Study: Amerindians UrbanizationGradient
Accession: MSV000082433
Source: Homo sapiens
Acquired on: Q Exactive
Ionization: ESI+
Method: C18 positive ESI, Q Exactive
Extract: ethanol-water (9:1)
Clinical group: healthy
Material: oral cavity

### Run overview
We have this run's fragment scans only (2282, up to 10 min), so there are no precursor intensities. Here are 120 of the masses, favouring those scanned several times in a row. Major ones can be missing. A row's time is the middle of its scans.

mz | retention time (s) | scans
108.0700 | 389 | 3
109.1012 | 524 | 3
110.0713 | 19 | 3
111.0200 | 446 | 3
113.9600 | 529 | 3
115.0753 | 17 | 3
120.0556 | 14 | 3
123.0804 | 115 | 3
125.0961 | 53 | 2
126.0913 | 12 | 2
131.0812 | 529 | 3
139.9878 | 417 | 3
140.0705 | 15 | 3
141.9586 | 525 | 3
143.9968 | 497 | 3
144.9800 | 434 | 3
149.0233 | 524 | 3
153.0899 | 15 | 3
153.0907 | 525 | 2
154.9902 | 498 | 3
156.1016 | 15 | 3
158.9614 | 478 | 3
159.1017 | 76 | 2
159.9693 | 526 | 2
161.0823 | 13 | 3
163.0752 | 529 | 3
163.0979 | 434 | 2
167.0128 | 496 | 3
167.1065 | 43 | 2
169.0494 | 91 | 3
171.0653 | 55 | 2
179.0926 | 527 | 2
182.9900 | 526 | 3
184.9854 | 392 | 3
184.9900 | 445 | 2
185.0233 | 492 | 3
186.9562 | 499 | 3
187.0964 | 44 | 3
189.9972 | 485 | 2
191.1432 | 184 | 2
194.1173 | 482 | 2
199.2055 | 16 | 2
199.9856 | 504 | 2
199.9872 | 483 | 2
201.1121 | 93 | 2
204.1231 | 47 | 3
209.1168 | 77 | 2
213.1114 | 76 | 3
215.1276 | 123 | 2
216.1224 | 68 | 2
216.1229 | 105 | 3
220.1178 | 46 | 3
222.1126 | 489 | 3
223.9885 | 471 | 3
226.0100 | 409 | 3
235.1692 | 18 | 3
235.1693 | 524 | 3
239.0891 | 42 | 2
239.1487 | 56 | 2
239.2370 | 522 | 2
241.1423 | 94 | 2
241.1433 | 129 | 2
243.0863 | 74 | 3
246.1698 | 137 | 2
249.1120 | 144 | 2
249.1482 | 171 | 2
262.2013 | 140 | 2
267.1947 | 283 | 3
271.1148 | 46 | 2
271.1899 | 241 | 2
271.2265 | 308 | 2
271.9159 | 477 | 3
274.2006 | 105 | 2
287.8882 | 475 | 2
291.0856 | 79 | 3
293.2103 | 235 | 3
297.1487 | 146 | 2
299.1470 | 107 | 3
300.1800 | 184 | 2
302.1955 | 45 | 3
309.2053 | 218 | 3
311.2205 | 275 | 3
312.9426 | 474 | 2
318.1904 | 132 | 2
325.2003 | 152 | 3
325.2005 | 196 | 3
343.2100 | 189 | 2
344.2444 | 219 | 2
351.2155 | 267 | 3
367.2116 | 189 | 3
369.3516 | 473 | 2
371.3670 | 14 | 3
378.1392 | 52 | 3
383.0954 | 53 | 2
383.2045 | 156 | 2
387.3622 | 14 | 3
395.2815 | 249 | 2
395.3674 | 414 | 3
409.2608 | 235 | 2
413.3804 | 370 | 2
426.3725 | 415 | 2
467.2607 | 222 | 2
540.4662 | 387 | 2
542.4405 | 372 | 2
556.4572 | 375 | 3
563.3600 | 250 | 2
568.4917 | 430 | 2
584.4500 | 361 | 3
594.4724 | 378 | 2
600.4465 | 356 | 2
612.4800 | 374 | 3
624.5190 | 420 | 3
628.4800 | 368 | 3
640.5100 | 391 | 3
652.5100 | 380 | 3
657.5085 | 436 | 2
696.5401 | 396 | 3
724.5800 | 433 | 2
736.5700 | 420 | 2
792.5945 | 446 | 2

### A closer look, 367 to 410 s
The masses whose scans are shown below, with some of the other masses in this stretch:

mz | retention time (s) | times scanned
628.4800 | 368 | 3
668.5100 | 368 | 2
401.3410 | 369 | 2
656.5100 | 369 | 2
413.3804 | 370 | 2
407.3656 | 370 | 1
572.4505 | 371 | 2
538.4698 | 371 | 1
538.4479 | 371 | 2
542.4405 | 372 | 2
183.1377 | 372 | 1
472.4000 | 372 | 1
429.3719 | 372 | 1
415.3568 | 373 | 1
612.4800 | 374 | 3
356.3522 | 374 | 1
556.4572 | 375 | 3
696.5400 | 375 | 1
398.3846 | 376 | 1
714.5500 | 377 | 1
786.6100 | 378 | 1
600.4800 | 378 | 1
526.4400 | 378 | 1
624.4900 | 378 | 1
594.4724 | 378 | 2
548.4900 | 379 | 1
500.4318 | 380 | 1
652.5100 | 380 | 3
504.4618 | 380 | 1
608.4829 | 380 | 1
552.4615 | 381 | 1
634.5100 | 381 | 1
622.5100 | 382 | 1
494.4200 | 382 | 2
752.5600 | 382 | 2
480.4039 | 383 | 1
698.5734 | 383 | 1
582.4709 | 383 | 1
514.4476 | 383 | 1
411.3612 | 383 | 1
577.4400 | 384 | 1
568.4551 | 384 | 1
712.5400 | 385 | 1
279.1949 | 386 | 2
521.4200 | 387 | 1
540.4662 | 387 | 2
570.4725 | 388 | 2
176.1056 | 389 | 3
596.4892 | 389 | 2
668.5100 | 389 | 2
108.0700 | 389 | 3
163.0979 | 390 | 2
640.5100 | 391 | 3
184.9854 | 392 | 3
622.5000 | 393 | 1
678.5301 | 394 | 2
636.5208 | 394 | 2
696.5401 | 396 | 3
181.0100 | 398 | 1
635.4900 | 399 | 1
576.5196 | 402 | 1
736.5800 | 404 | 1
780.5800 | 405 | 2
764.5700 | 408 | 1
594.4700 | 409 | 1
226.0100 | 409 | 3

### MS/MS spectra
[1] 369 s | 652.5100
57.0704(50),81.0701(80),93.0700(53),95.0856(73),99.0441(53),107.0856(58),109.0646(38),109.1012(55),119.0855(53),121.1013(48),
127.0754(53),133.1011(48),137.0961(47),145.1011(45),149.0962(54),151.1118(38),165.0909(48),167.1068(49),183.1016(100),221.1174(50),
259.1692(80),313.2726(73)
Small ions: 145.1011 C11H13+, 119.0855 C9H11+, 109.1012 C8H13+, 107.0856 C8H11+, 95.0856 C7H11+, 93.0700 C7H9+, 81.0701 C6H9+, 57.0704 C4H9+.

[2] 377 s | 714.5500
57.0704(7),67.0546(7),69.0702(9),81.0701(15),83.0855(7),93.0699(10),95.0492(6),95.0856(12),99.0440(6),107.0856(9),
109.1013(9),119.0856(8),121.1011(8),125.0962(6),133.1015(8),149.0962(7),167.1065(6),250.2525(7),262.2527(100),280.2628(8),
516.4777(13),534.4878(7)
Tentatively the lipid HexCer 34:2;O3 (C40H75NO9, [M+H]+). (p = 0.58).
Assigned peaks: 57.0704 = C4H9+; 67.0546 = C5H7+; 69.0702 = C5H9+; 81.0701 = C6H9+; 83.0855 = C6H11+; 93.0699 = C7H9+; 95.0492 = C6H7O+; 95.0856 = C7H11+; 99.0440 = C5H7O2+; 107.0856 = C8H11+; 109.1013 = C8H13+; 119.0856 = C9H11+; 167.1065 = C10H15O2+; 250.2525 = C17H32N+; 262.2527 = C18H32N+; 280.2628 = C18H34NO+; 516.4777 = C34H62NO2+; 534.4878 = C34H64NO3+

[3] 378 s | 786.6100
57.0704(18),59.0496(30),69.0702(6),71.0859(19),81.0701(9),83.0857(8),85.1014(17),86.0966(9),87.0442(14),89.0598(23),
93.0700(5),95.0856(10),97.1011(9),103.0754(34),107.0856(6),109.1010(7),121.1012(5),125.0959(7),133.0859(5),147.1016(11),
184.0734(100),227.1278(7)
Small ions: 109.1010 C8H13+, 107.0856 C8H11+, 97.1011 C7H13+, 95.0856 C7H11+, 93.0700 C7H9+, 89.0598 C4H9O2+, 87.0442 C4H7O2+, 86.0966 C5H12N+, 85.1014 C6H13+, 83.0857 C6H11+, 81.0701 C6H9+, 71.0859 C5H11+, 69.0702 C5H9+, 59.0496 C3H7O+, 57.0704 C4H9+.

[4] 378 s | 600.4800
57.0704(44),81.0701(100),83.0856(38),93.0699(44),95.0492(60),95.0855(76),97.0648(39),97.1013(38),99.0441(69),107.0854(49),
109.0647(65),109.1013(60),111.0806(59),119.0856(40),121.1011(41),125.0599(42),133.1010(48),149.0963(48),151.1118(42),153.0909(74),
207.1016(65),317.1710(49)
Ranked ion formulas (unconfirmed): C34H66NO7+, score 0.19. Small ions: 125.0599 C7H9O2+, 119.0856 C9H11+, 109.1013 C8H13+, 107.0854 C8H11+, 97.1013 C7H13+, 95.0855 C7H11+, 93.0699 C7H9+, 83.0856 C6H11+, 81.0701 C6H9+, 57.0704 C4H9+.

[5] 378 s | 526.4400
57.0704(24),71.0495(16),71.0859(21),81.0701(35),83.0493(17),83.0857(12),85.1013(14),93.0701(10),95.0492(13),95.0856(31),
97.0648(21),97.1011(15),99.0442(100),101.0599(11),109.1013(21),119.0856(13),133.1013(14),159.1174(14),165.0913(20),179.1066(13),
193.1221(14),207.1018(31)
Small ions: 159.1174 C12H15+, 119.0856 C9H11+, 109.1013 C8H13+, 101.0599 C5H9O2+, 97.1011 C7H13+, 95.0856 C7H11+, 93.0701 C7H9+, 85.1013 C6H13+, 83.0857 C6H11+, 83.0493 C5H7O+, 81.0701 C6H9+, 71.0859 C5H11+, 71.0495 C4H7O+, 57.0704 C4H9+.

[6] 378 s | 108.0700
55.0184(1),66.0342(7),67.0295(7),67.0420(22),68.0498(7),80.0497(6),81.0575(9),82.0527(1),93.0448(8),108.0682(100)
Small ions: 93.0448 C5H5N2+, 80.0497 C5H6N+, 68.0498 C4H6N+, 67.0295 C3H3N2+, 66.0342 C4H4N+.

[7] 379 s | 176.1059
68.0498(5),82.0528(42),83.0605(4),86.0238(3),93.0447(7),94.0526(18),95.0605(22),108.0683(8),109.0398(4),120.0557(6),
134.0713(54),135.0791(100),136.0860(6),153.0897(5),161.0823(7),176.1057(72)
Small ions: 68.0498 C4H6N+.

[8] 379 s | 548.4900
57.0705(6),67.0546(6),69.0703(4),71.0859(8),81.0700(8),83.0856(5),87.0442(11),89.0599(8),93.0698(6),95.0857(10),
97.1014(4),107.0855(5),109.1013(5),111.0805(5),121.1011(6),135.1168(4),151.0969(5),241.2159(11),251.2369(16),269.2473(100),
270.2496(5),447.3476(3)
Ranked ion formulas (unconfirmed): C31H66NO6+, score 0.23. Small ions: 95.0857 C7H11+, 93.0698 C7H9+, 89.0599 C4H9O2+, 87.0442 C4H7O2+, 81.0700 C6H9+, 71.0859 C5H11+, 67.0546 C5H7+, 57.0705 C4H9+.

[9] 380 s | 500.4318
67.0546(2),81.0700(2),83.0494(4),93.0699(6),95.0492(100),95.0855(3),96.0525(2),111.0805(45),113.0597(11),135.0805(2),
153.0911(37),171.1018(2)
Ranked ion formulas (unconfirmed): C29H58NO5+, score 0.81. Under C29H58NO5+: peaks explained: 153.0911 C9H13O2+, 113.0597 C6H9O2+, 111.0805 C7H11O+, 95.0492 C6H7O+, 93.0699 C7H9+.

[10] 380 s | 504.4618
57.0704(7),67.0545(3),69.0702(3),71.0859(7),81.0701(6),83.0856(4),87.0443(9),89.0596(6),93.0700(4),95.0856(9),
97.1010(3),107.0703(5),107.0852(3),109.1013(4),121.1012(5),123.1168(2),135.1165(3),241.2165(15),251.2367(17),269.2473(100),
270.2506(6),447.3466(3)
Ranked ion formulas (unconfirmed): C29H62NO5+, score 0.77. If right, neutral C29H58O5, [M+NH4]+. Under C29H62NO5+: assigned ions: 269.2473 C17H33O2+, 251.2367 C17H31O+, 241.2165 C15H29O2+, 107.0703 C4H11O3+, 95.0856 C7H11+, 93.0700 C7H9+, 87.0443 C4H7O2+, 81.0701 C6H9+, 71.0859 C5H11+, 57.0704 C4H9+.

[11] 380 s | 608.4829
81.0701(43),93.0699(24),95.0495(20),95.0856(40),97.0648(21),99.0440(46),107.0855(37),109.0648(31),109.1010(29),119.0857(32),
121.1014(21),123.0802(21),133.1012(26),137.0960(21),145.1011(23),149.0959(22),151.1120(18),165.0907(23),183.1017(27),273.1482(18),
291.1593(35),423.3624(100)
Small ions: 151.1120 C10H15O+, 145.1011 C11H13+, 119.0857 C9H11+, 109.1010 C8H13+, 107.0855 C8H11+, 95.0856 C7H11+, 95.0495 C6H7O+, 93.0699 C7H9+, 81.0701 C6H9+.

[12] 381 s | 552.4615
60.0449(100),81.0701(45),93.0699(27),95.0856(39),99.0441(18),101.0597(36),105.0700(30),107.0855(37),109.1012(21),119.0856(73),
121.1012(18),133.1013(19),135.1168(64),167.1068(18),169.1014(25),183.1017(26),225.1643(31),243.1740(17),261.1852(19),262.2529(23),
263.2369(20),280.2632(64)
Ranked ion formulas (unconfirmed): C33H62NO5+, score 0.88. Under C33H62NO5+: peaks explained: 280.2632 C18H34NO+, 263.2369 C18H31O+, 262.2529 C18H32N+, 261.1852 C17H25O2+, 243.1740 C17H23O+, 225.1643 C17H21+, 183.1017 C10H15O3+, 169.1014 C13H13+, 167.1068 C10H15O2+, 135.1168 C10H15+, 119.0856 C9H11+, 109.1012 C8H13+, 107.0855 C8H11+, 105.0700 C8H9+, 101.0597 C5H9O2+, 99.0441 C5H7O2+, 95.0856 C7H11+, 93.0699 C7H9+, 81.0701 C6H9+.

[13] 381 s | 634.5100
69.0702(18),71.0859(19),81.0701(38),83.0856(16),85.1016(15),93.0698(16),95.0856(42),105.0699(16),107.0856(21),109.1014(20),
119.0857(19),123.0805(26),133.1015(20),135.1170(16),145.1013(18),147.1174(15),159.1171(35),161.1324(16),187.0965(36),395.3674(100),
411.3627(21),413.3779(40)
Small ions: 161.1324 C12H17+, 159.1171 C12H15+, 147.1174 C11H15+, 145.1013 C11H13+, 135.1170 C10H15+, 119.0857 C9H11+, 109.1014 C8H13+, 107.0856 C8H11+, 105.0699 C8H9+, 95.0856 C7H11+, 93.0698 C7H9+, 85.1016 C6H13+, 83.0856 C6H11+, 81.0701 C6H9+, 71.0859 C5H11+, 69.0702 C5H9+.

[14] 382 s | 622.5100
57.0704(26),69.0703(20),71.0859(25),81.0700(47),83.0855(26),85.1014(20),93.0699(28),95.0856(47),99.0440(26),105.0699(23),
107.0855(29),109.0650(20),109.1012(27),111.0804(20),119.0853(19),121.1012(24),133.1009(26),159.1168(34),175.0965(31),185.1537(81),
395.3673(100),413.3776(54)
Small ions: 159.1168 C12H15+, 119.0853 C9H11+, 109.1012 C8H13+, 109.0650 C7H9O+, 107.0855 C8H11+, 105.0699 C8H9+, 95.0856 C7H11+, 93.0699 C7H9+, 85.1014 C6H13+, 83.0855 C6H11+, 81.0700 C6H9+, 71.0859 C5H11+, 69.0703 C5H9+, 57.0704 C4H9+.

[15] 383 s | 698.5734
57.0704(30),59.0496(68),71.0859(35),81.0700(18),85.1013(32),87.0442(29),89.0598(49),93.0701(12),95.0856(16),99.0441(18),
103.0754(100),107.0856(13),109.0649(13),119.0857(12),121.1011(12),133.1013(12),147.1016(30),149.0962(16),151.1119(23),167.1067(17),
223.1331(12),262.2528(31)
Ranked ion formulas (unconfirmed): C44H76NO5+, score 0.41. Small ions: 151.1119 C10H15O+, 119.0857 C9H11+, 107.0856 C8H11+, 95.0856 C7H11+, 93.0701 C7H9+, 89.0598 C4H9O2+, 87.0442 C4H7O2+, 85.1013 C6H13+, 81.0700 C6H9+, 71.0859 C5H11+, 59.0496 C3H7O+, 57.0704 C4H9+.

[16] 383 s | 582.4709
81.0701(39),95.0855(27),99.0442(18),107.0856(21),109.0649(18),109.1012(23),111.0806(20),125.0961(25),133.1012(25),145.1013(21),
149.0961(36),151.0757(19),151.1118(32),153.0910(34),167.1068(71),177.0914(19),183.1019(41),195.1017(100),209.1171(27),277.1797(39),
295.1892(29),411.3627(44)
Ranked ion formulas (unconfirmed): C34H64NO6+, score 0.50. If right, neutral C34H60O6, [M+NH4]+. Under C34H64NO6+: fragments: 295.1892 C17H27O4+, 277.1797 C17H25O3+, 209.1171 C12H17O3+, 195.1017 C11H15O3+, 183.1019 C10H15O3+, 177.0914 C11H13O2+, 167.1068 C10H15O2+, 153.0910 C9H13O2+, 151.1118 C10H15O+, 151.0757 C9H11O2+, 145.1013 C11H13+, 111.0806 C7H11O+, 109.1012 C8H13+, 109.0649 C7H9O+, 107.0856 C8H11+, 99.0442 C5H7O2+, 95.0855 C7H11+, 81.0701 C6H9+.

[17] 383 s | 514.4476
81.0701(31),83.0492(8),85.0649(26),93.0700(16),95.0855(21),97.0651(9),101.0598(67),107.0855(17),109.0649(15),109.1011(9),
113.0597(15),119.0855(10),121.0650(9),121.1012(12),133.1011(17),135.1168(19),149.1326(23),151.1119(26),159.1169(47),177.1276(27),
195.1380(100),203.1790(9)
Ranked ion formulas (unconfirmed): C30H60NO5+, score 0.85. Under C30H60NO5+: assigned ions: 203.1790 C15H23+, 195.1380 C12H19O2+, 177.1276 C12H17O+, 159.1169 C12H15+, 151.1119 C10H15O+, 149.1326 C11H17+, 135.1168 C10H15+, 121.0650 C8H9O+, 119.0855 C9H11+, 113.0597 C6H9O2+, 109.1011 C8H13+, 109.0649 C7H9O+, 107.0855 C8H11+, 101.0598 C5H9O2+, 97.0651 C6H9O+, 95.0855 C7H11+, 93.0700 C7H9+, 85.0649 C5H9O+, 83.0492 C5H7O+, 81.0701 C6H9+.

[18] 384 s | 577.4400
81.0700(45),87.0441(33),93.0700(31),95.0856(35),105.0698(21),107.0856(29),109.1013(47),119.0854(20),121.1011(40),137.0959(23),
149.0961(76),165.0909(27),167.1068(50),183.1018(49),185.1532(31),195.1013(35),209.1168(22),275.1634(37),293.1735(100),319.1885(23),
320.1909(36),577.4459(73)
Small ions: 119.0854 C9H11+, 109.1013 C8H13+, 107.0856 C8H11+, 105.0698 C8H9+, 95.0856 C7H11+, 93.0700 C7H9+, 87.0441 C4H7O2+, 81.0700 C6H9+.

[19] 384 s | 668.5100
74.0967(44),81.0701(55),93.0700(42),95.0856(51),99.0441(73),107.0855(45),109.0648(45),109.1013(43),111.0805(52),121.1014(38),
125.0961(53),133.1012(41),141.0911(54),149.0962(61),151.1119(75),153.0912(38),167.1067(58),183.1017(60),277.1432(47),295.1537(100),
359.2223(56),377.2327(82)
Best ion formula, uncertain: C38H70NO8+. (p = 0.78).
Assigned peaks: 81.0701 = C6H9+; 93.0700 = C7H9+; 95.0856 = C7H11+; 99.0441 = C5H7O2+; 107.0855 = C8H11+; 109.0648 = C7H9O+; 109.1013 = C8H13+; 111.0805 = C7H11O+; 141.0911 = C8H13O2+; 151.1119 = C10H15O+; 153.0912 = C9H13O2+; 167.1067 = C10H15O2+; 183.1017 = C10H15O3+; 277.1432 = C16H21O4+; 295.1537 = C16H23O5+; 359.2223 = C22H31O4+

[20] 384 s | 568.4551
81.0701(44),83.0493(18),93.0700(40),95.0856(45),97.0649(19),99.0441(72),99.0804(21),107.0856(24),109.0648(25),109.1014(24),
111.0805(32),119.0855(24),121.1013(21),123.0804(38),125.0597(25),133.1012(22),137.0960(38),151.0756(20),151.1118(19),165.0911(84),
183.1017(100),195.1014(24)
Best ion formula, uncertain: C33H62NO6+. A better scan would help confirm this. (p = 0.68).
Assigned peaks: 81.0701 = C6H9+; 83.0493 = C5H7O+; 93.0700 = C7H9+; 95.0856 = C7H11+; 97.0649 = C6H9O+; 99.0441 = C5H7O2+; 99.0804 = C6H11O+; 107.0856 = C8H11+; 109.0648 = C7H9O+; 109.1014 = C8H13+; 111.0805 = C7H11O+; 119.0855 = C9H11+; 125.0597 = C7H9O2+; 137.0960 = C9H13O+; 151.0756 = C9H11O2+; 151.1118 = C10H15O+; 165.0911 = C10H13O2+; 183.1017 = C10H15O3+; 195.1014 = C11H15O3+

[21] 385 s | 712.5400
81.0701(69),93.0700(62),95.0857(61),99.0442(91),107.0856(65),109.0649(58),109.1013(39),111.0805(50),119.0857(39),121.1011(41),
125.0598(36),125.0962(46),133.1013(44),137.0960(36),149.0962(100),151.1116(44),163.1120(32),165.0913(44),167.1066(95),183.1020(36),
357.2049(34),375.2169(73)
Small ions: 163.1120 C11H15O+, 119.0857 C9H11+, 109.1013 C8H13+, 107.0856 C8H11+, 95.0857 C7H11+, 93.0700 C7H9+, 81.0701 C6H9+.

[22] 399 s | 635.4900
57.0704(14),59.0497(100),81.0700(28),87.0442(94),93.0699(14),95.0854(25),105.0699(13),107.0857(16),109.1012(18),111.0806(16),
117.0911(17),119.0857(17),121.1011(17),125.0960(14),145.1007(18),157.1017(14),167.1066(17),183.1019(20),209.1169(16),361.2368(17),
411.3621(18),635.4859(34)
Ion C38H67O7+, likely [M+H]+ of C38H66O7; structure open. This ion alone may not settle the call. (p = 0.83).
Assigned peaks: 57.0704 = C4H9+; 59.0497 = C3H7O+; 81.0700 = C6H9+; 87.0442 = C4H7O2+; 93.0699 = C7H9+; 95.0854 = C7H11+; 105.0699 = C8H9+; 107.0857 = C8H11+; 109.1012 = C8H13+; 111.0806 = C7H11O+; 117.0911 = C6H13O2+; 119.0857 = C9H11+; 145.1007 = C11H13+; 157.1017 = C12H13+; 167.1066 = C10H15O2+; 183.1019 = C10H15O3+; 209.1169 = C12H17O3+; 361.2368 = C22H33O4+; 411.3621 = C29H47O+; 635.4859 = C38H67O7+ (precursor)

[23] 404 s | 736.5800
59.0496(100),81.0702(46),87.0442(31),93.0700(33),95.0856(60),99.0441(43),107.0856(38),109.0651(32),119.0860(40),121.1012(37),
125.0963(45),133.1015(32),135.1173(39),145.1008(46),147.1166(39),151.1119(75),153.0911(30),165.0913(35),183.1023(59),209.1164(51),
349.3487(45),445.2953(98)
Small ions: 151.1119 C10H15O+, 147.1166 C11H15+, 145.1008 C11H13+, 135.1173 C10H15+, 119.0860 C9H11+, 109.0651 C7H9O+, 107.0856 C8H11+, 95.0856 C7H11+, 93.0700 C7H9+, 87.0442 C4H7O2+, 81.0702 C6H9+, 59.0496 C3H7O+.

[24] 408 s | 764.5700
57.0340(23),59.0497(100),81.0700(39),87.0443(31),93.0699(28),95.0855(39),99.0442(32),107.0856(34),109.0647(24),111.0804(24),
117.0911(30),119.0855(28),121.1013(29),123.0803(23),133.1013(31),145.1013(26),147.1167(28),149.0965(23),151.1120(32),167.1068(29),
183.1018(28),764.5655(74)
Small ions: 151.1120 C10H15O+, 147.1167 C11H15+, 145.1013 C11H13+, 119.0855 C9H11+, 107.0856 C8H11+, 99.0442 C5H7O2+, 95.0855 C7H11+, 93.0699 C7H9+, 87.0443 C4H7O2+, 81.0700 C6H9+, 59.0497 C3H7O+, 57.0340 C3H5O+.

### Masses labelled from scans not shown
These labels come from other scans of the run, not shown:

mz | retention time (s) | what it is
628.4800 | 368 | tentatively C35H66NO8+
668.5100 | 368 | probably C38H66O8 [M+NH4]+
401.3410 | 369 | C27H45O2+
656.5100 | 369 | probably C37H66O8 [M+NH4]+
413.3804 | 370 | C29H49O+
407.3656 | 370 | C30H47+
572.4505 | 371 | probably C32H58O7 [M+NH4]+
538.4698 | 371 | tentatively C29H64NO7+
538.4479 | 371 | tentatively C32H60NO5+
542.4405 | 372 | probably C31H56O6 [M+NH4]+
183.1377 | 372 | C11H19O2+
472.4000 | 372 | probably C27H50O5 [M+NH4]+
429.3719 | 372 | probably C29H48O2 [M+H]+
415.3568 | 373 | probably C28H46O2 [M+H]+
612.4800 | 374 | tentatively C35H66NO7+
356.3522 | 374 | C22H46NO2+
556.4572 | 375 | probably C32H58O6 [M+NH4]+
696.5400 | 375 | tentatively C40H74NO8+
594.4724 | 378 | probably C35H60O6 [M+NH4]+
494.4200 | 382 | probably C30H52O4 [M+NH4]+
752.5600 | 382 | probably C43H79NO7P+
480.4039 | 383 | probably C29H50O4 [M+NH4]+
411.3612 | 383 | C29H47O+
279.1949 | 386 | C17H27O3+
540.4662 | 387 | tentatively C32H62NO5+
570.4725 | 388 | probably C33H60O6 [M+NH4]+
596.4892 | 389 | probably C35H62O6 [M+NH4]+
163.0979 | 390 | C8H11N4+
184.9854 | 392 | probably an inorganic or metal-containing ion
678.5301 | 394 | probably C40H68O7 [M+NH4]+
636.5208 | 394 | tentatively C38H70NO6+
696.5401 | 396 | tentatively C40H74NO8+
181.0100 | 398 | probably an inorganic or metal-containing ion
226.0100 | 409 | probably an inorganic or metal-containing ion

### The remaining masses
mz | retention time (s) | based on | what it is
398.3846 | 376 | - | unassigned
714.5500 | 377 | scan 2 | tentatively HexCer 34:2;O3, C40H75NO9 [M+H]+
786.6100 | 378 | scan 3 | unassigned
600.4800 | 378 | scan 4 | unassigned
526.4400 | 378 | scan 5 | unassigned
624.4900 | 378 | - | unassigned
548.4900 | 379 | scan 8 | unassigned
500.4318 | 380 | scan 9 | unassigned
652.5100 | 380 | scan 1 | unassigned
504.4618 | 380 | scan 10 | unassigned
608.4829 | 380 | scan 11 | unassigned
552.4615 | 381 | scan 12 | unassigned
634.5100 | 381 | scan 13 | unassigned
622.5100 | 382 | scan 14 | unassigned
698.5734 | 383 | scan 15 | unassigned
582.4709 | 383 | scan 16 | unassigned
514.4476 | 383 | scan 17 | unassigned
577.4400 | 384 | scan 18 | unassigned
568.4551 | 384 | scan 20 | tentatively C33H62NO6+
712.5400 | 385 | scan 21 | unassigned
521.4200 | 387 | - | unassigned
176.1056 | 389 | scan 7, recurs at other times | unassigned (perhaps background, or a peak's tail)
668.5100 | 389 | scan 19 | tentatively C38H70NO8+
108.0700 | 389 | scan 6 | unassigned
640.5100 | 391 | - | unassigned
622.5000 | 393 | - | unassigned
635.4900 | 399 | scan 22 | probably C38H66O7 [M+H]+
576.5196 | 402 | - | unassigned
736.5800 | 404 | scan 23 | unassigned
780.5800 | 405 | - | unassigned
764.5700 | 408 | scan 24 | unassigned
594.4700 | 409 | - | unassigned